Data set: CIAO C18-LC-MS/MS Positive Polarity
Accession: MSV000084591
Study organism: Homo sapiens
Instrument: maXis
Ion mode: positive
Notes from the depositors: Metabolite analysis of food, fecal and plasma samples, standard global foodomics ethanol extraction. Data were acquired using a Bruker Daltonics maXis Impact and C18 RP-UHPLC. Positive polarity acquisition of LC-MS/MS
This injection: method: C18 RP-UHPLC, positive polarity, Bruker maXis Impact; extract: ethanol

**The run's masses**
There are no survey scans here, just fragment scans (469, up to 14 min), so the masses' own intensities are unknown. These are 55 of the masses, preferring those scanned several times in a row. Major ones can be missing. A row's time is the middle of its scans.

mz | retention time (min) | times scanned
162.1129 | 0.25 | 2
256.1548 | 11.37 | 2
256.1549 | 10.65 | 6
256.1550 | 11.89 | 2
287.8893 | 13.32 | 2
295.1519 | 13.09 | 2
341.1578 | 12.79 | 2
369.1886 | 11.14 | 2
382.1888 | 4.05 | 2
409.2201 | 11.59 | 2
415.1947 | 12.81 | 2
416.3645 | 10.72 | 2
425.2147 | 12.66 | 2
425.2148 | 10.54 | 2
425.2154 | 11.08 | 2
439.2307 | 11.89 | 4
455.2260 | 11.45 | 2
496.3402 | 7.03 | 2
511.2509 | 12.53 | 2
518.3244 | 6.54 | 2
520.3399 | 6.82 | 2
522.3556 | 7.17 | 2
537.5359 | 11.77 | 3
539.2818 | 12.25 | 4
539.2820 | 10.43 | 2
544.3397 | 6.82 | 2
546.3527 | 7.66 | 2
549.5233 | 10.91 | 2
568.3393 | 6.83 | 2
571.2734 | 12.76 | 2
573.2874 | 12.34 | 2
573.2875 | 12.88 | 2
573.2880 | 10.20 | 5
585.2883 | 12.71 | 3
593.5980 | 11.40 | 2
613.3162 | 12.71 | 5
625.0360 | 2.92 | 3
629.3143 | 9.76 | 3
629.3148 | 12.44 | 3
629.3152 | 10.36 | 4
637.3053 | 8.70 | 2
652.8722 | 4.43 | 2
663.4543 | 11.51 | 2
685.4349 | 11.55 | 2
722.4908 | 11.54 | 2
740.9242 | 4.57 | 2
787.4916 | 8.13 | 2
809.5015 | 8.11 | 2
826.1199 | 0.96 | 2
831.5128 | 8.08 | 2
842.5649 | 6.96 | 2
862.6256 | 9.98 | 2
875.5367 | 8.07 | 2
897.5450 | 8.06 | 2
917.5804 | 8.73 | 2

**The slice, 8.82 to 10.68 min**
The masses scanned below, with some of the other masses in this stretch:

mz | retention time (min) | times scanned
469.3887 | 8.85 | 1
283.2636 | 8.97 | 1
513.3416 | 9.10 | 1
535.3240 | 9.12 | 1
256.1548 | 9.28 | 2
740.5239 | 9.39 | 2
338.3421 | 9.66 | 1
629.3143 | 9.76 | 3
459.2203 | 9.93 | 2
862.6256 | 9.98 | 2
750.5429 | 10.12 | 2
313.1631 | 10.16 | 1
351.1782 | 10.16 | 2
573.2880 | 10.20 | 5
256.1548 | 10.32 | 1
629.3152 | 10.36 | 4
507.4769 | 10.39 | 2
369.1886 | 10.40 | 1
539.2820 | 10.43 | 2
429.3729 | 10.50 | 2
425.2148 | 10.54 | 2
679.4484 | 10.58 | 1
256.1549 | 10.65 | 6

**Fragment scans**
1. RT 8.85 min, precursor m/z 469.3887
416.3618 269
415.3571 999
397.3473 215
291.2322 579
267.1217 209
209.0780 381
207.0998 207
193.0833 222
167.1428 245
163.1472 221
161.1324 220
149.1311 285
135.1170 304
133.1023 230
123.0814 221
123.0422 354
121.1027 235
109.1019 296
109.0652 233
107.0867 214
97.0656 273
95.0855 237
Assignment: Neutral losses: 3 H2O to 415.3571. Small ions: 161.1324 C12H17+, 135.1170 C10H15+, 133.1023 C10H13+, 109.1019 C8H13+, 109.0652 C7H9O+, 97.0656 C6H9O+, 95.0855 C7H11+. No formula scored well. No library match.

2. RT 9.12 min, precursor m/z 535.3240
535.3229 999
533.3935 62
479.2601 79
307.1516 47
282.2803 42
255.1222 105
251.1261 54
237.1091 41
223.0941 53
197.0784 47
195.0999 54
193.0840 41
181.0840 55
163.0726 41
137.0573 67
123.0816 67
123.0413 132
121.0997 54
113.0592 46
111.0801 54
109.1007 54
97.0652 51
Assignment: C28H48NaO8+; most likely C28H48O8 as [M+Na]+. No structure assigned. Another ion of the same compound would help confirm this. (p = 0.79).
Peak formulas, by exact mass: 535.3229 = C28H48NaO8+ (precursor); 307.1516 = C15H24NaO5+; 251.1261 = C12H20NaO4+; 223.0941 = C10H16NaO4+; 193.0840 = C9H14NaO3+; 163.0726 = C8H12NaO2+; 113.0592 = C6H9O2+; 111.0801 = C7H11O+; 109.1007 = C8H13+; 97.0652 = C6H9O+

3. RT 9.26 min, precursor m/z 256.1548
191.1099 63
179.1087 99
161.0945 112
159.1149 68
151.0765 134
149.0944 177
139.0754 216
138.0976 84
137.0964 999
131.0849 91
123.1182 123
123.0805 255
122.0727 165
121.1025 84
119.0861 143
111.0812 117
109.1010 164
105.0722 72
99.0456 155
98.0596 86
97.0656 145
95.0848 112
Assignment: The ion is C13H22NO4+. (p = 0.97).
Peak formulas, by exact mass: 151.0765 = C9H11O2+; 139.0754 = C8H11O2+; 137.0964 = C9H13O+; 123.1182 = C9H15+; 122.0727 = C8H10O+•; 121.1025 = C9H13+; 119.0861 = C9H11+; 111.0812 = C7H11O+; 109.1010 = C8H13+; 98.0596 = C5H8NO+; 97.0656 = C6H9O+

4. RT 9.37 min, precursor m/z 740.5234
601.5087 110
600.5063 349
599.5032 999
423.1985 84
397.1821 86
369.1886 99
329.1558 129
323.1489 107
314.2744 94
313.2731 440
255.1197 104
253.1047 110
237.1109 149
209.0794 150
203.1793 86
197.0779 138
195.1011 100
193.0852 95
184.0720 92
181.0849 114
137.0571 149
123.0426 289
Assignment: The ion is C41H75NO8P+.

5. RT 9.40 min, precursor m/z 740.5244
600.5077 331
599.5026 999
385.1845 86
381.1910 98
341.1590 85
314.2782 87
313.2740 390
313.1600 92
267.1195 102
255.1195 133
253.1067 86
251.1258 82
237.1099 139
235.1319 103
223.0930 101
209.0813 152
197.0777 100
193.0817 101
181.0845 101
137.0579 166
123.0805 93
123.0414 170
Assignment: Lipid: PE 36:4 (C41H74NO8P, [M+H]+). Sum composition; the individual chains are not resolved.
Peak formulas, by exact mass: 313.2740 = C19H37O3+; 313.1600 = C23H21O+

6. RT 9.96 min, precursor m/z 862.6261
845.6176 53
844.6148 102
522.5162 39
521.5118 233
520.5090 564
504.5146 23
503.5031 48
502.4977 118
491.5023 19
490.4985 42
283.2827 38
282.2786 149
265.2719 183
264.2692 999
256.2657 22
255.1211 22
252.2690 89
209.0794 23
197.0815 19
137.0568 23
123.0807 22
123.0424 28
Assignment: Hex2Cer 18:1;O2/16:0, C46H87NO13, [M+H]+ (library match). Compound class: dihexosylceramide.
Peak formulas, by exact mass: 844.6148 = C46H86NO12+ (H2O lost); 520.5090 = C34H66NO2+; 504.5146 = C34H66NO+; 490.4985 = C33H64NO+; 264.2692 = C18H34N+; 252.2690 = C17H34N+

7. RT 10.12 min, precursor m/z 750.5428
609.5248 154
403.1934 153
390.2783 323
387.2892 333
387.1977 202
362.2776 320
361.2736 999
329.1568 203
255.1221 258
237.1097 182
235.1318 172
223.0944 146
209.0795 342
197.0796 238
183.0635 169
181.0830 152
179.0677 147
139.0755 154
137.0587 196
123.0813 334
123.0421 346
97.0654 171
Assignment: The ion is C43H77NO7P+. A better scan would help confirm this.

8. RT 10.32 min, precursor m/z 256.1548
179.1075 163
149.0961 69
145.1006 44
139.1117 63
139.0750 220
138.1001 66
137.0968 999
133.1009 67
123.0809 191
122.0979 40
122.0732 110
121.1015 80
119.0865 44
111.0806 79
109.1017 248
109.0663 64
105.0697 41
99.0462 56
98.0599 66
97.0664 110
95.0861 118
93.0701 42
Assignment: The ion is C13H22NO4+. (p = 0.97).
Peak formulas, by exact mass: 179.1075 = C11H15O2+ (C2H7NO2 lost); 149.0961 = C10H13O+; 139.1117 = C9H15O+; 139.0750 = C8H11O2+; 137.0968 = C9H13O+; 133.1009 = C10H13+; 122.0732 = C8H10O+•; 121.1015 = C9H13+; 119.0865 = C9H11+; 111.0806 = C7H11O+; 109.1017 = C8H13+; 105.0697 = C8H9+; 98.0599 = C5H8NO+; 95.0861 = C7H11+; 93.0701 = C7H9+

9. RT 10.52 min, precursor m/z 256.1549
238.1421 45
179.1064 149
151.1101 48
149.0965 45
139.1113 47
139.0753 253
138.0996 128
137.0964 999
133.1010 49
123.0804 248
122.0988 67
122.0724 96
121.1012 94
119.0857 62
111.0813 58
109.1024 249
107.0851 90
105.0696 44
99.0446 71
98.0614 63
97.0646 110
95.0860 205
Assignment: The ion is C13H22NO4+. (p = 0.97).
Peak formulas, by exact mass: 179.1064 = C11H15O2+ (C2H7NO2 lost); 149.0965 = C10H13O+; 139.1113 = C9H15O+; 139.0753 = C8H11O2+; 137.0964 = C9H13O+; 133.1010 = C10H13+; 121.1012 = C9H13+; 119.0857 = C9H11+; 111.0813 = C7H11O+; 109.1024 = C8H13+; 107.0851 = C8H11+; 105.0696 = C8H9+; 99.0446 = C5H7O2+; 98.0614 = C5H8NO+; 97.0646 = C6H9O+; 95.0860 = C7H11+

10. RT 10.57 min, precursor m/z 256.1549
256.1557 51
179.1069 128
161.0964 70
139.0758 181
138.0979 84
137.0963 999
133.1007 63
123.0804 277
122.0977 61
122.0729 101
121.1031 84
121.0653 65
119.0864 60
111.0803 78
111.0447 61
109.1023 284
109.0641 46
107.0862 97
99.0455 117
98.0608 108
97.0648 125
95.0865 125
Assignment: The ion is C13H22NO4+. (p = 0.97).
Peak formulas, by exact mass: 256.1557 = C13H22NO4+ (precursor); 179.1069 = C11H15O2+ (C2H7NO2 lost); 161.0964 = C11H13O+; 139.0758 = C8H11O2+; 137.0963 = C9H13O+; 133.1007 = C10H13+; 122.0977 = C8H12N+; 122.0729 = C8H10O+•; 121.0653 = C8H9O+; 119.0864 = C9H11+; 111.0803 = C7H11O+; 111.0447 = C6H7O2+; 109.1023 = C8H13+; 107.0862 = C8H11+; 98.0608 = C5H8NO+; 97.0648 = C6H9O+; 95.0865 = C7H11+

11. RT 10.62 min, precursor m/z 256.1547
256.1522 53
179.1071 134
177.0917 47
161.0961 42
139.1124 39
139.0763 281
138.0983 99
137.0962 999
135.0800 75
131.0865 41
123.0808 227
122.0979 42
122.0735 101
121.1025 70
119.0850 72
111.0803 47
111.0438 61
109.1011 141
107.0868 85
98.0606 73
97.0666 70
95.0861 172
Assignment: The ion is C13H22NO4+. (p = 0.97).
Peak formulas, by exact mass: 179.1071 = C11H15O2+ (C2H7NO2 lost); 177.0917 = C11H13O2+; 161.0961 = C11H13O+; 139.0763 = C8H11O2+; 137.0962 = C9H13O+; 135.0800 = C9H11O+; 131.0865 = C10H11+; 122.0735 = C8H10O+•; 121.1025 = C9H13+; 119.0850 = C9H11+; 111.0803 = C7H11O+; 111.0438 = C6H7O2+; 109.1011 = C8H13+; 107.0868 = C8H11+; 98.0606 = C5H8NO+; 95.0861 = C7H11+

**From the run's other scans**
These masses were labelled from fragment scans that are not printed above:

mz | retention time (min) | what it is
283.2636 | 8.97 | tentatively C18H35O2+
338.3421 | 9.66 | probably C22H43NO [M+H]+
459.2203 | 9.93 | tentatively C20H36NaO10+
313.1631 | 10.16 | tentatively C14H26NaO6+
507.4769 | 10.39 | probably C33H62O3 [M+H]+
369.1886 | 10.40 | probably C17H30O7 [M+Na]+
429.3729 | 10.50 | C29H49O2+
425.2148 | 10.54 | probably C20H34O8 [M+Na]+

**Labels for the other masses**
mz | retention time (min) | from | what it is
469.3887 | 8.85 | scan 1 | unassigned
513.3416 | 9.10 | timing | probably [M+H]+ of the molecule that gives 535.3240 (C28H48O8)
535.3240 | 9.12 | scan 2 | probably C28H48O8 [M+Na]+
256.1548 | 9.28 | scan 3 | C13H22NO4+
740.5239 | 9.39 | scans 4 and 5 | PE 36:4, C41H74NO8P [M+H]+
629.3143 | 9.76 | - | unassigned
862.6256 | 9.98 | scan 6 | putatively Hex2Cer 18:1;O2/16:0, C46H87NO13 [M+H]+
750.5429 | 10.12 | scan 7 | probably C43H77NO7P+
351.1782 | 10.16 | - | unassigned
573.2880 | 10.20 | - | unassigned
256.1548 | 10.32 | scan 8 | C13H22NO4+
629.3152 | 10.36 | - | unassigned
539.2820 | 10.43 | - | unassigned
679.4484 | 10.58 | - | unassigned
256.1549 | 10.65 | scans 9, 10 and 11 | C13H22NO4+

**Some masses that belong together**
- At 9.12 min, 2 masses probably come from one molecule, C28H48O8: 535.3240 [M+Na]+ and 513.3416 [M+H]+.